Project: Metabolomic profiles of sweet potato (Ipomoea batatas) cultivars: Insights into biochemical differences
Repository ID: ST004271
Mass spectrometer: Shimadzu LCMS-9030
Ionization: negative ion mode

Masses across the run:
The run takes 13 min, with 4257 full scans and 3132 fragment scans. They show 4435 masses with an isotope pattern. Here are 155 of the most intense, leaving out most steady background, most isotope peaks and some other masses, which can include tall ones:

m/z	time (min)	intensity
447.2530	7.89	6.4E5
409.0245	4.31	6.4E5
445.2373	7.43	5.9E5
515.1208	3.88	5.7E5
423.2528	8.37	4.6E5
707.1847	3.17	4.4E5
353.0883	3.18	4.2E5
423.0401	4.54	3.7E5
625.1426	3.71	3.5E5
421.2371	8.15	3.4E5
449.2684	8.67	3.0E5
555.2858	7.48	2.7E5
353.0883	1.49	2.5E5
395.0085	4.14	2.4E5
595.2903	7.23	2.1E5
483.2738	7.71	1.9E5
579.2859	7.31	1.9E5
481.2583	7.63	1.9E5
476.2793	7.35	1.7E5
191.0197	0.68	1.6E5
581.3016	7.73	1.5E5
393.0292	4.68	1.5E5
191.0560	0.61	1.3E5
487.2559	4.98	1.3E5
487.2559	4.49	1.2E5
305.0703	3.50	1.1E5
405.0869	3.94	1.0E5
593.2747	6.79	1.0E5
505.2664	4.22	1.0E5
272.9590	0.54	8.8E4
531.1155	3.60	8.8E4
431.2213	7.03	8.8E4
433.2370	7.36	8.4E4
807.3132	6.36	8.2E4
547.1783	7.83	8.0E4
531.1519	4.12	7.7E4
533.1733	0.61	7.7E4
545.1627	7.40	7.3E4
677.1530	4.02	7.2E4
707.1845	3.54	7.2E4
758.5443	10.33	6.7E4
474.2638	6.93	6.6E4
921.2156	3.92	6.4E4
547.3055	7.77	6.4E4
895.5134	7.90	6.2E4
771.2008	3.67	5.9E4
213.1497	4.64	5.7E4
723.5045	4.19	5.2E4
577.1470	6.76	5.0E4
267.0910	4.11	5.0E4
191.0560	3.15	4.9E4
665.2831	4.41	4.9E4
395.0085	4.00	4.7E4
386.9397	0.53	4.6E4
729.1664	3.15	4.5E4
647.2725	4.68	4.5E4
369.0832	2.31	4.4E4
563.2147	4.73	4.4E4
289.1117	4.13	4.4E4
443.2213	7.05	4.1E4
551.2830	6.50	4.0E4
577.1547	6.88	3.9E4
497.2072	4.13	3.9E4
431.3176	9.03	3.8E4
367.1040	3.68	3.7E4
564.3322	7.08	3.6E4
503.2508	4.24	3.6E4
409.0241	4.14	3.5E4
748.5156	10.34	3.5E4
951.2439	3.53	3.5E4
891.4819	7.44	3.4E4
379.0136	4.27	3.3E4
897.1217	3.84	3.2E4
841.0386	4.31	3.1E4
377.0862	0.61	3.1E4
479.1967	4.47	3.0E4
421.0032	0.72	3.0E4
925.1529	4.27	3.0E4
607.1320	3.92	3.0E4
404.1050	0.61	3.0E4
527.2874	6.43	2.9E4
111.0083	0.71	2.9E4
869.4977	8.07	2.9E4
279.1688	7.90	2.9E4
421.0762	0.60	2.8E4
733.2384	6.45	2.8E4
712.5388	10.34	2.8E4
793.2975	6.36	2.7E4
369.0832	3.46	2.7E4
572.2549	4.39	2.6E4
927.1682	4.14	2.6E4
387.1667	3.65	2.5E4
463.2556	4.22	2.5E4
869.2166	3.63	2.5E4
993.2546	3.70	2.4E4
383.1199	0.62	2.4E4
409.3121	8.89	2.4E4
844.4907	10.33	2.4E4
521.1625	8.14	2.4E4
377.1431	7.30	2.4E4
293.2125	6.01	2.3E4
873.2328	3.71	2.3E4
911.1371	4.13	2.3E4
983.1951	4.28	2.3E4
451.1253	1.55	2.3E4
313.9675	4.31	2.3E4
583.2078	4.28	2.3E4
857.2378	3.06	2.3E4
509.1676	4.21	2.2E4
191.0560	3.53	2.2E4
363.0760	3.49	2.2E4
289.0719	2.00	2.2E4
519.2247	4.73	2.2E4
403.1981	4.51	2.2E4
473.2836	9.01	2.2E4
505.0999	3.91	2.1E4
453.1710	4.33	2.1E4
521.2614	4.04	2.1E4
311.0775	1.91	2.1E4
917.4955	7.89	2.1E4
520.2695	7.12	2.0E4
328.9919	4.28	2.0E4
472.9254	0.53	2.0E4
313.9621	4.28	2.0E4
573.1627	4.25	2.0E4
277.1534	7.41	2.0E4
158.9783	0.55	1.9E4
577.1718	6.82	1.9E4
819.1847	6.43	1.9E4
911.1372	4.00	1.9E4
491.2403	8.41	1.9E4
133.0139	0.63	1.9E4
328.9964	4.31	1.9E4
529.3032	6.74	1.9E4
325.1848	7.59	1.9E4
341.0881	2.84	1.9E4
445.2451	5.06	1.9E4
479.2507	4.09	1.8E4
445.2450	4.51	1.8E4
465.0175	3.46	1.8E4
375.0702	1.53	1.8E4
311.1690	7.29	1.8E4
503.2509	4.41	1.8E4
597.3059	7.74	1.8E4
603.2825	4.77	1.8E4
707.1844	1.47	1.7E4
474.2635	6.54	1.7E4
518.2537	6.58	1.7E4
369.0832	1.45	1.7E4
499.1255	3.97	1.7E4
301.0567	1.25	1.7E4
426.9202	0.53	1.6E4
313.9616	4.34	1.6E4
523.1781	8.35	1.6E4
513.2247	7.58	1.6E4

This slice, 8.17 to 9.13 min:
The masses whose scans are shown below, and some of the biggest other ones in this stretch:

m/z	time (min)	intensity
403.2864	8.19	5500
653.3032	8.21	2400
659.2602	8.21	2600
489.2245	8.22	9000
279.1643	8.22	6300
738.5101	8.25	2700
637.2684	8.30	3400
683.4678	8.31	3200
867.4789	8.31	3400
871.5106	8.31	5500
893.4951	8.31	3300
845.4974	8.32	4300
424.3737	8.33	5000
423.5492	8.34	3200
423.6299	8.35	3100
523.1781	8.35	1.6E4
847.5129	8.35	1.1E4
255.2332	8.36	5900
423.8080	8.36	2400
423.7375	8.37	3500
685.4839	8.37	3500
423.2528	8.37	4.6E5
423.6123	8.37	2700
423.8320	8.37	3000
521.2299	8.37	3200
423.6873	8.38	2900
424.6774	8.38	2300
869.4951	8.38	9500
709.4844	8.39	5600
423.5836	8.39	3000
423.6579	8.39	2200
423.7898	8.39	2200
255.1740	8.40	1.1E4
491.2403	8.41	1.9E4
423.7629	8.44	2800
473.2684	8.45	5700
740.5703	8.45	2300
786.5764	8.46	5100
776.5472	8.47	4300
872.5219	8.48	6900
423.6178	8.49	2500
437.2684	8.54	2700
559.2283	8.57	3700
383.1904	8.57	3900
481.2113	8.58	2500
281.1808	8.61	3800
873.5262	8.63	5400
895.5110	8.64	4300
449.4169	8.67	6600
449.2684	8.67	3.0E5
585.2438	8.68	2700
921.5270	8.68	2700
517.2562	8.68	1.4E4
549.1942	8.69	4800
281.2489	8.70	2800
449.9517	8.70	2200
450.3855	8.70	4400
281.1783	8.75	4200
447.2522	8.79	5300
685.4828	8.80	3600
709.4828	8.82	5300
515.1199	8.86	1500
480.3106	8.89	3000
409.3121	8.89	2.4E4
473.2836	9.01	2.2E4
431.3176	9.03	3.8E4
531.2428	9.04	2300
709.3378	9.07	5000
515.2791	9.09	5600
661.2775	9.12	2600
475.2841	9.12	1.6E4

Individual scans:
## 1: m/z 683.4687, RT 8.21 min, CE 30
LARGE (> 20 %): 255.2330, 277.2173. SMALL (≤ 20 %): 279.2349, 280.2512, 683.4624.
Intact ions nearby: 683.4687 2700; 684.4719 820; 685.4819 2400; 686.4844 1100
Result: Likely formula C38H69O8P ([M-H]-, ion C38H68O8P-). (p = 0.98). Likely class: Glycerophospholipids.
Candidates for C38H69O8P [M-H]-, with the chance of each:
  CCC=CCC=CCC=CCCCCCCCC(=O)OC(COC(=O)CCCCCCCCCCCCCCC)COP(=O)(O)OC (28%)
  CCC=CCC=CCC=CCCCCCCCC(=O)OCC(COP(=O)(O)OC)OC(=O)CCCCCCCCCCCCCCC (in silico) (4%)
  none of these (68%)

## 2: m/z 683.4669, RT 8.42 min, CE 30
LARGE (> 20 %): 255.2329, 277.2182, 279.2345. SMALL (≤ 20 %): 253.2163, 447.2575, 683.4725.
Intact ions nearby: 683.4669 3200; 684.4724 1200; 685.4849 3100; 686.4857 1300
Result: Likely formula C38H69O8P ([M-H]-, ion C38H68O8P-). (p = 0.98). Likely class: Glycerophospholipids.
Candidates for C38H69O8P [M-H]-, with the chance of each:
  CCC=CCC=CCC=CCCCCCCCC(=O)OC(COC(=O)CCCCCCCCCCCCCCC)COP(=O)(O)OC (28%)
  CCC=CCC=CCC=CCCCCCCCC(=O)OCC(COP(=O)(O)OC)OC(=O)CCCCCCCCCCCCCCC (in silico) (4%)
  none of these (68%)

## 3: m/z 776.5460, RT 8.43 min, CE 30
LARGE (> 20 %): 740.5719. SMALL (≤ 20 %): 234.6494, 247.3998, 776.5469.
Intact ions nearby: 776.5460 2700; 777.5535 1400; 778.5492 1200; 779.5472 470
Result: Best ion formula, uncertain: C42H79ClNO9-. Another ion of the same compound would help confirm this.

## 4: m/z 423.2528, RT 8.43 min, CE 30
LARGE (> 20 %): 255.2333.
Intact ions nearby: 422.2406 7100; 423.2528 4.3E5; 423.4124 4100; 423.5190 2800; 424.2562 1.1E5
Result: Tentatively CCCCCCCCCCCCCCCC(=O)OCC(O)COP(=O)(O)OC or a related isomer (C20H41O7P, [M-H]-). (p = 0.55) Likely class: Glycerophospholipids.

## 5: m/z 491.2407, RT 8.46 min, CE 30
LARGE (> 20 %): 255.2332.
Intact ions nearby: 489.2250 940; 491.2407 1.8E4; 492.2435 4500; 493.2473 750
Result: Elutes with scan 4, and the two masses fit one molecule, C20H41O7P, as [M-H]- there and [M-H+HCOONa]- here. The ion is then C21H41NaO9P-.

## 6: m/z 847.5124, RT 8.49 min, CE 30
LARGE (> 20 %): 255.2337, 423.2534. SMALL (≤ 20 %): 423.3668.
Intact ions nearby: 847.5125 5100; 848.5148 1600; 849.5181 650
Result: Elutes with scan 4, and together they fit one molecule, C20H41O7P, as [M-H]- there and [2M-H]- here. That would make the ion C40H81O14P2-.

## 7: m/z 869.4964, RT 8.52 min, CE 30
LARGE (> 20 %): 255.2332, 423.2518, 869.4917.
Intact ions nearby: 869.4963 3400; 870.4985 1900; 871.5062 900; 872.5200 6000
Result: Comes out with scan 4, and the two masses fit one molecule, C20H41O7P, as [M-H]- there and [2M+Na-2H]- here. Going by this scan only: Likely the lipid PI 34:2 (C43H79O13P, [M+Cl]-). Another ion of the same compound would help confirm this. (p = 0.72)

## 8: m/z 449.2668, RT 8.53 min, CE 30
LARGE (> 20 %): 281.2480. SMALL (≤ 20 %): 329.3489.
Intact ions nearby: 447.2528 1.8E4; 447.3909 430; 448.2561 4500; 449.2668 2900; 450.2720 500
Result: Likely formula C22H43O7P ([M-H]-, ion C22H42O7P-). (p = 0.93). Likely class: Glycerophospholipids. This scan alone may not settle the call.
Candidates for C22H43O7P [M-H]-, with the chance of each:
  CCCCCCCCC=CCCCCCCCC(=O)OCC(O)COP(=O)(O)OC (43%)
  CCCCCCCCC=CCCCCCCCC(=O)OC(CO)COP(=O)(O)OC (15%)
  (2-methoxy-3-phosphonooxypropyl) (Z)-octadec-9-enoate, CCCCCCCCC=CCCCCCCCC(=O)OCC(COP(=O)(O)O)OC (4%)
  none of these (38%)

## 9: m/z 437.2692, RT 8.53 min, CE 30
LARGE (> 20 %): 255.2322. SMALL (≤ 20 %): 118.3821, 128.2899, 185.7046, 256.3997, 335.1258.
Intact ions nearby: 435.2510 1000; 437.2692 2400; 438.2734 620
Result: Best ion formula, uncertain: C21H42O7P-. Another ion of the same compound would help confirm this. (p = 0.81)

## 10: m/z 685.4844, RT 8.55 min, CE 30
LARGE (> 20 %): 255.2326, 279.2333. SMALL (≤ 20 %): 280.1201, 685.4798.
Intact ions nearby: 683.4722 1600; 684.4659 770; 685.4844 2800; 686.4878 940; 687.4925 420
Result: Peaks explained: 279.2333 C18H31O2-, 255.2326 C16H31O2-. Likely formula C38H71O8P ([M-H]-, ion C38H70O8P-). (p = 0.98) Likely class: Glycerophospholipids.

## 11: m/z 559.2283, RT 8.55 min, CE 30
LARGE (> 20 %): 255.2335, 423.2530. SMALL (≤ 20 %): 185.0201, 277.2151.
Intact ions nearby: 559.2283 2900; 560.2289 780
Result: Best ion formula, uncertain: C24H39F3O9P-. Another ion of the same compound would help confirm this. (p = 0.69)

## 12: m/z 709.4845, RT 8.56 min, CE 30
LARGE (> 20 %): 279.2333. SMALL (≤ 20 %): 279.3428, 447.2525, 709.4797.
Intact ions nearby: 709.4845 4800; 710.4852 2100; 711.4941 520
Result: Likely formula C40H71O8P ([M-H]-, ion C40H70O8P-). (p = 0.98). Likely class: Glycerophospholipids.
Candidates for C40H71O8P [M-H]-, with the chance of each:
  CCC=CCC=CCC=CCCCCCCCC(=O)OC(COC(=O)CCCCCCCC=CCCCCCCCC)COP(=O)(O)OC (25%)
  CCC=CCC=CCC=CCCCCCCCCCC(=O)OC(COC(=O)CCCCCCCC=CCCCCCC)COP(=O)(O)OC (7%)
  CCCCC=CCC=CCCCCCCCC(=O)OCC(COP(=O)(O)OCC)OC(=O)CCCCCCCC=CCC=CCCCCC (6%)
  CCCC=CCC=CCCCCCCCC(=O)OCC(COP(=O)(O)OCCC)OC(=O)CCCCCCCC=CCC=CCCCCC (4%)
  none of these (58%)

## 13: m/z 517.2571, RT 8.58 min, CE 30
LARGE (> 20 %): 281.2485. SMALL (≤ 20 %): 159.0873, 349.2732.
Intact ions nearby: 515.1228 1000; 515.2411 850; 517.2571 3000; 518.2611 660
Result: Elutes with scan 8, and the two masses fit one molecule, C22H43O7P, as [M-H]- there and [M-H+HCOONa]- here. So this ion is probably C23H43NaO9P-.

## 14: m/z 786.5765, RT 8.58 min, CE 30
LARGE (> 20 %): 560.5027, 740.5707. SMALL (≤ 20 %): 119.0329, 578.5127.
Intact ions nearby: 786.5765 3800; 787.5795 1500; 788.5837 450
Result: Elutes with scan 3, and the two masses fit one molecule, C42H79NO9, as [M+Cl]- there and [M+HCOO]- here. The ion is then C43H80NO11-.

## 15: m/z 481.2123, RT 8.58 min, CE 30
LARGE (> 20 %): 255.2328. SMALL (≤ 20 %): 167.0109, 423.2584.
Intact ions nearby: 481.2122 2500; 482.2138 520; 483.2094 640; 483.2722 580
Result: Likely formula C22H39O7P ([M+Cl]-, ion C22H39ClO7P-). Another ion of the same compound would help confirm this. (p = 0.77)

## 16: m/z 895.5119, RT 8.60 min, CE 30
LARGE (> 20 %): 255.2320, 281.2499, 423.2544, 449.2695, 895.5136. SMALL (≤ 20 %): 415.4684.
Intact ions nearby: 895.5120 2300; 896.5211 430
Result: Likely formula C22H41O7P ([2M-H]-, ion C44H81O14P2-). (p = 0.84) Likely class: Glycerophospholipids. Another ion of the same compound would help confirm this.

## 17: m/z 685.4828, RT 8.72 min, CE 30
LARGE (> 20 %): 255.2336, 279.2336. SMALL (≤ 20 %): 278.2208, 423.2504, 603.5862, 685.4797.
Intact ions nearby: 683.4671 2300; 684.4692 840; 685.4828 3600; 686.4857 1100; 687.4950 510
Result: Likely formula C38H71O8P ([M-H]-, ion C38H70O8P-). (p = 0.98). Likely class: Glycerophospholipids.
Candidates for C38H71O8P [M-H]-, with the chance of each:
  CCCCCC=CCC=CCCCCCCCC(=O)OCC(COP(=O)(O)OC)OC(=O)CCCCCCCCCCCCCCC (in silico) (13%)
  CCCCCCC=CCCCCCCCC(=O)OCC(COP(=O)(O)OC)OC(=O)CCCCCCCC=CCCCCCCCC (11%)
  CCCCCCCC=CCCCCCCCC(=O)OCC(COP(=O)(O)OC)OC(=O)CCCCCCCC=CCCCCCCC (4%)
  none of these (72%)

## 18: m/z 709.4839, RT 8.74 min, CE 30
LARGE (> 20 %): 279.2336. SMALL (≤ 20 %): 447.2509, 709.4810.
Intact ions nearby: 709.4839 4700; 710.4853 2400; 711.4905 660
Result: Likely formula C40H71O8P ([M-H]-, ion C40H70O8P-). (p = 0.98). Likely class: Glycerophospholipids.
Candidates for C40H71O8P [M-H]-, with the chance of each:
  CCC=CCC=CCC=CCCCCCCCC(=O)OC(COC(=O)CCCCCCCC=CCCCCCCCC)COP(=O)(O)OC (25%)
  CCC=CCC=CCC=CCCCCCCCCCC(=O)OC(COC(=O)CCCCCCCC=CCCCCCC)COP(=O)(O)OC (7%)
  CCCCC=CCC=CCCCCCCCC(=O)OCC(COP(=O)(O)OCC)OC(=O)CCCCCCCC=CCC=CCCCCC (6%)
  CCCC=CCC=CCCCCCCCC(=O)OCC(COP(=O)(O)OCCC)OC(=O)CCCCCCCC=CCC=CCCCCC (4%)
  none of these (58%)

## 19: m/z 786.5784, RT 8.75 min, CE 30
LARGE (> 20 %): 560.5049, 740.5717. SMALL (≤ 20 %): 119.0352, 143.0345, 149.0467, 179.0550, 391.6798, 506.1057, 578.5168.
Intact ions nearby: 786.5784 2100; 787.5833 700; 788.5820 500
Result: This mass peaks at the same time as that of scan 3, and together they fit one molecule, C42H79NO9, as [M+Cl]- there and [M+HCOO]- here. The ion is then C43H80NO11-.

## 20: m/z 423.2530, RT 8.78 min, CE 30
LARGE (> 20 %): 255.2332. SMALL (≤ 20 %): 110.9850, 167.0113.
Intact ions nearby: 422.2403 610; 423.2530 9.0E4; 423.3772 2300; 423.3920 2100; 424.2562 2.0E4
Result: Tentatively CCCCCCCCCCCCCCCC(=O)OCC(O)COP(=O)(O)OC or a related isomer (C20H41O7P, [M-H]-). (p = 0.55) Likely class: Glycerophospholipids.

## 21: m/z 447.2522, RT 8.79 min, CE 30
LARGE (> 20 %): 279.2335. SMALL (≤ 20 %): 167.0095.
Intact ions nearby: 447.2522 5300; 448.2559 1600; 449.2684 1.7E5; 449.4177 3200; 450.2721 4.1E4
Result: Tentatively CCCCCC=CCC=CCCCCCCCC(=O)OCC(O)COP(=O)(O)OC or a related isomer (C22H41O7P, [M-H]-). (p = 0.56) Likely class: Glycerophospholipids.

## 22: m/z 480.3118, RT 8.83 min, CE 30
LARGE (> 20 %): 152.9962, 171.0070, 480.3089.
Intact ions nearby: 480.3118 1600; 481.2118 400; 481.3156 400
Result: Tentatively GP-NAE 18:0, CCCCCCCCCCCCCCCCCC(=O)NCCOP(=O)(O)OCC(O)CO or a related isomer (C23H48NO7P, [M-H]-). (p = 0.51). Likely class: Glycerophospholipids.
Candidates for C23H48NO7P [M-H]-, with the chance of each:
  GP-NAE 18:0, CCCCCCCCCCCCCCCCCC(=O)NCCOP(=O)(O)OCC(O)CO (48%)
  CCCCCCCCCCCCCCCCCC(=O)C(CN)OP(=O)(O)OCC(O)CO (5%)
  none of these (47%)

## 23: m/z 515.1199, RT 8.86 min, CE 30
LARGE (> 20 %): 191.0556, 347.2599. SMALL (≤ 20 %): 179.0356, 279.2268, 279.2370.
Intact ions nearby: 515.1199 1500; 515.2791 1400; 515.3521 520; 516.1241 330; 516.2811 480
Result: Composition C25H23O12-; not identified further. Some main peaks are unassigned, so the spectrum may be mixed. The spectrum may be mixed.

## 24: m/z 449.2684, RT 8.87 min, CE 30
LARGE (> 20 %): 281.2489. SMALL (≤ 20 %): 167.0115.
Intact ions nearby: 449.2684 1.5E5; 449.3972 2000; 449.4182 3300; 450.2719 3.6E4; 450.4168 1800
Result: Likely formula C22H43O7P ([M-H]-, ion C22H42O7P-). (p = 0.99). Likely class: Glycerophospholipids.
Candidates for C22H43O7P [M-H]-, with the chance of each:
  CCCCCCCCC=CCCCCCCCC(=O)OCC(O)COP(=O)(O)OC (47%)
  CCCCCCCCC=CCCCCCCCC(=O)OC(CO)COP(=O)(O)OC (17%)
  (2-methoxy-3-phosphonooxypropyl) (Z)-octadec-9-enoate, CCCCCCCCC=CCCCCCCCC(=O)OCC(COP(=O)(O)O)OC (4%)
  none of these (32%)

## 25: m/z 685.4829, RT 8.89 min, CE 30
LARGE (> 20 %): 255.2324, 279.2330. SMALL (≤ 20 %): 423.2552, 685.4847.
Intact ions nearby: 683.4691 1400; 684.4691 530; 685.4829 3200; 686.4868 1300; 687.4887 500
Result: [M-H]- of C38H71O8P: CCCCCC=CCC=CCCCCCCCC(=O)OC(COC(=O)CCCCCCCCCCCCCCC)COP(=O)(O)OC, or an isomer much like it. (p = 0.96). Likely class: Glycerophospholipids.
Candidates for C38H71O8P [M-H]-, with the chance of each:
  CCCCCC=CCC=CCCCCCCCC(=O)OC(COC(=O)CCCCCCCCCCCCCCC)COP(=O)(O)OC (16%)
  CCCCCCCC=CCCCCCCCC(=O)OCC(COP(=O)(O)OC)OC(=O)CCCCCCCC=CCCCCCCC (5%)
  CCCCCCC=CCC=CCCCCCCCC(=O)OC(COC(=O)CCCCCCCCCCCCCC)COP(=O)(O)OC (4%)
  CCCCCC=CCC=CCCCCCCCC(=O)OCC(COP(=O)(O)OC)OC(=O)CCCCCCCCCCCCCCC (in silico) (3%)
  none of these (72%)

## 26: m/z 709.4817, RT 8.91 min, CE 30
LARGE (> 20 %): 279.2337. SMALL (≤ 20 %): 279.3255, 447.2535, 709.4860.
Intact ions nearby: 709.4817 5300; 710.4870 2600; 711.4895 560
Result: Likely formula C40H71O8P ([M-H]-, ion C40H70O8P-). (p = 0.72). Likely class: Glycerophospholipids.
Candidates for C40H71O8P [M-H]-, with the chance of each:
  CCCCC=CCC=CCCCCCCCC(=O)OCC(COP(=O)(O)OCC)OC(=O)CCCCCCCC=CCC=CCCCCC (11%)
  CCCCCC=CCC=CCCCCCCCC(=O)OCC(COP(=O)(O)OC)OC(=O)CCCCCCCC=CCC=CCCCCC (9%)
  CCCC=CCC=CCCCCCCCC(=O)OCC(COP(=O)(O)OCCC)OC(=O)CCCCCCCC=CCC=CCCCCC (5%)
  none of these (75%)

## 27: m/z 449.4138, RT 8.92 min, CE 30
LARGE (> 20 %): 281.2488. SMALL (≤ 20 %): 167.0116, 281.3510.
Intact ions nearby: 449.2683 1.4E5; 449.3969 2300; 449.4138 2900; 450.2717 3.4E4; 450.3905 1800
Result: Candidate ion formulas, none certain: C28H53N2O2-, score 0.24. The spectrum may be mixed.

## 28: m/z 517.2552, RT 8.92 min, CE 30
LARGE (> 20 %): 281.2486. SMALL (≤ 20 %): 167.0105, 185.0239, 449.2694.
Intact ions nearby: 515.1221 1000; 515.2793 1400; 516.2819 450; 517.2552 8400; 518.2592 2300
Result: This mass peaks at the same time as that of scan 8, and together they fit one molecule, C22H43O7P, as [M-H]- there and [M-H+HCOONa]- here. So this ion is probably C23H43NaO9P-.

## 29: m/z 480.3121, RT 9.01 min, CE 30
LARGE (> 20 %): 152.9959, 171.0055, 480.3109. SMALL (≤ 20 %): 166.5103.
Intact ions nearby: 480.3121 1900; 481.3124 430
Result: Tentatively GP-NAE 18:0, CCCCCCCCCCCCCCCCCC(=O)NCCOP(=O)(O)OCC(O)CO or a related isomer (C23H48NO7P, [M-H]-). (p = 0.51). Likely class: Glycerophospholipids.
Candidates for C23H48NO7P [M-H]-, with the chance of each:
  GP-NAE 18:0, CCCCCCCCCCCCCCCCCC(=O)NCCOP(=O)(O)OCC(O)CO (48%)
  CCCCCCCCCCCCCCCCCC(=O)C(CN)OP(=O)(O)OCC(O)CO (5%)
  none of these (47%)

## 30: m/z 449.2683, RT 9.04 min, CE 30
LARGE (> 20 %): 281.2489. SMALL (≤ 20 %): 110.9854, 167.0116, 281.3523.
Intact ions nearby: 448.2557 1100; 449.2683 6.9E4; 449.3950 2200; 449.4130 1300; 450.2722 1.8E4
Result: Likely formula C22H43O7P ([M-H]-, ion C22H42O7P-). (p = 0.99). Likely class: Glycerophospholipids.
Candidates for C22H43O7P [M-H]-, with the chance of each:
  CCCCCCCCC=CCCCCCCCC(=O)OCC(O)COP(=O)(O)OC (47%)
  CCCCCCCCC=CCCCCCCCC(=O)OC(CO)COP(=O)(O)OC (17%)
  (2-methoxy-3-phosphonooxypropyl) (Z)-octadec-9-enoate, CCCCCCCCC=CCCCCCCCC(=O)OCC(COP(=O)(O)O)OC (4%)
  none of these (32%)

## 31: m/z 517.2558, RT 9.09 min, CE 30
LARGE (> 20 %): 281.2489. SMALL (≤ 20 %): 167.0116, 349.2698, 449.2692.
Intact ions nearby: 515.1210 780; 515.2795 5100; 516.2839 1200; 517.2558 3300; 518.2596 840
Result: This mass peaks at the same time as that of scan 8, and the two masses fit one molecule, C22H43O7P, as [M-H]- there and [M-H+HCOONa]- here. The ion is then C23H43NaO9P-.

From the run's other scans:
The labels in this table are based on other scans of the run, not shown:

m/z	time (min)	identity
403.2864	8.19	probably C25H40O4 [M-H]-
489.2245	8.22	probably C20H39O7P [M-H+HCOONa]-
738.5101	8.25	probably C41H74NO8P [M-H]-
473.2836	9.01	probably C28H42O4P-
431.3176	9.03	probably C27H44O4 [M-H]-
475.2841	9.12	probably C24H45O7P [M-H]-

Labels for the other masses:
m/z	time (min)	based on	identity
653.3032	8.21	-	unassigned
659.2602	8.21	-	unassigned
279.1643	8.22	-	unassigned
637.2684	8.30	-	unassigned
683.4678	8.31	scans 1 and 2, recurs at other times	probably C38H69O8P [M-H]- (perhaps background, or a peak's tail)
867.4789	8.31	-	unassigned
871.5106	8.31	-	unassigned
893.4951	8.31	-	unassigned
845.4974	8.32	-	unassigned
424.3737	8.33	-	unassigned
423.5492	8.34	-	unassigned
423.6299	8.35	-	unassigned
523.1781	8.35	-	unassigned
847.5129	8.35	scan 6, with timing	probably [2M-H]- of the molecule that gives 423.2528 (tentatively CCCCCCCCCCCCCCCC(=O)OCC(O)COP(=O)(O)OC or an isomer)
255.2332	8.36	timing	probably an in-source fragment of the molecule that gives 869.4951 (likely PI 34:2)
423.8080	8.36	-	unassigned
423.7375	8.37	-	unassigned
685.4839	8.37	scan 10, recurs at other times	probably C38H71O8P [M-H]- (perhaps background, or a peak's tail)
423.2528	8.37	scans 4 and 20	tentatively CCCCCCCCCCCCCCCC(=O)OCC(O)COP(=O)(O)OC or an isomer, C20H41O7P [M-H]-
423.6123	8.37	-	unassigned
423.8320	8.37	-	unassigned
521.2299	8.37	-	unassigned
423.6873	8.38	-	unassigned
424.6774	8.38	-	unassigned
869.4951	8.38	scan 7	likely PI 34:2, C43H79O13P [M+Cl]-
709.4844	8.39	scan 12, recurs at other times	probably C40H71O8P [M-H]- (perhaps background, or a peak's tail)
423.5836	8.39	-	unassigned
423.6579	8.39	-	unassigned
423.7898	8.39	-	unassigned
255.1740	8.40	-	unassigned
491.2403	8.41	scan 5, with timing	probably [M-H+HCOONa]- of the molecule that gives 423.2528 (tentatively CCCCCCCCCCCCCCCC(=O)OCC(O)COP(=O)(O)OC or an isomer)
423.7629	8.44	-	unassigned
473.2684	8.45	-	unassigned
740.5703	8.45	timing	probably [M-H]- of the molecule that gives 786.5764 (C42H79NO9)
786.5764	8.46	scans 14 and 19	C43H80NO11-, which with 740.5703 and 776.5472 fits [M+HCOO]- of C42H79NO9
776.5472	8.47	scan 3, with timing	probably [M+Cl]- of the molecule that gives 786.5764 (C42H79NO9)
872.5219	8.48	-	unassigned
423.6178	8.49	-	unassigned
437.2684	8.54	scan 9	tentatively C21H42O7P-
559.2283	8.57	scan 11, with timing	probably [M+CF3COO]- of the molecule that gives 481.2113 (C22H39O7P)
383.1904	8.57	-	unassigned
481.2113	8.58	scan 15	probably C22H39O7P [M+Cl]-
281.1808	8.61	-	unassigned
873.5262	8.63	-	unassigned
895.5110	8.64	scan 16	probably C22H41O7P [2M-H]-
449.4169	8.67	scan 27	unassigned
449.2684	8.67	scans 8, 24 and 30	probably C22H43O7P [M-H]-
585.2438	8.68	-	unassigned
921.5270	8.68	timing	probably [2M+Na-2H]- of the molecule that gives 449.2684 (C22H43O7P)
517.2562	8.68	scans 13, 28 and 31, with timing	probably [M-H+HCOONa]- of the molecule that gives 449.2684 (C22H43O7P)
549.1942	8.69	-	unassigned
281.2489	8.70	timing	probably an in-source fragment of the molecule that gives 449.2684 (C22H43O7P)
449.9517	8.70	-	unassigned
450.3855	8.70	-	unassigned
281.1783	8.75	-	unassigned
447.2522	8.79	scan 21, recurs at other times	tentatively CCCCCC=CCC=CCCCCCCCC(=O)OCC(O)COP(=O)(O)OC or an isomer, C22H41O7P [M-H]- (perhaps background, or a peak's tail)
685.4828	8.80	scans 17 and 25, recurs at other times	CCCCCC=CCC=CCCCCCCCC(=O)OC(COC(=O)CCCCCCCCCCCCCCC)COP(=O)(O)OC or an isomer, C38H71O8P [M-H]- (perhaps background, or a peak's tail)
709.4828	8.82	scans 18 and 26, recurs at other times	probably C40H71O8P [M-H]- (perhaps background, or a peak's tail)
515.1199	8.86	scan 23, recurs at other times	probably C25H23O12- (the spectrum may be mixed) (perhaps background, or a peak's tail)
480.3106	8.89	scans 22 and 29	tentatively GP-NAE 18:0 or an isomer, C23H48NO7P [M-H]-
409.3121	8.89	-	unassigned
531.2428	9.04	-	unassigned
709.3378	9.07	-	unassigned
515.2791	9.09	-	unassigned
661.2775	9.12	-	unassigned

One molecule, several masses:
- At 8.37 min, 3 masses probably come from one molecule, tentatively CCCCCCCCCCCCCCCC(=O)OCC(O)COP(=O)(O)OC or an isomer (C20H41O7P): 423.2528 [M-H]-, 491.2403 [M-H+HCOONa]- and 847.5129 [2M-H]-.
- At 8.38 min, 2 masses probably come from one molecule, likely PI 34:2 (C43H79O13P): 869.4951 [M+Cl]- and 255.2332 fragment.
- At 8.46 min, 3 masses probably come from one molecule, C42H79NO9: 786.5764 [M+HCOO]-, 740.5703 [M-H]- and 776.5472 [M+Cl]-.
- At 8.58 min, 2 masses probably come from one molecule, C22H39O7P: 481.2113 [M+Cl]- and 559.2283 [M+CF3COO]-.
- At 8.67 min, 4 masses probably come from one molecule, C22H43O7P: 449.2684 [M-H]-, 517.2562 [M-H+HCOONa]-, 921.5270 [2M+Na-2H]- and 281.2489 fragment.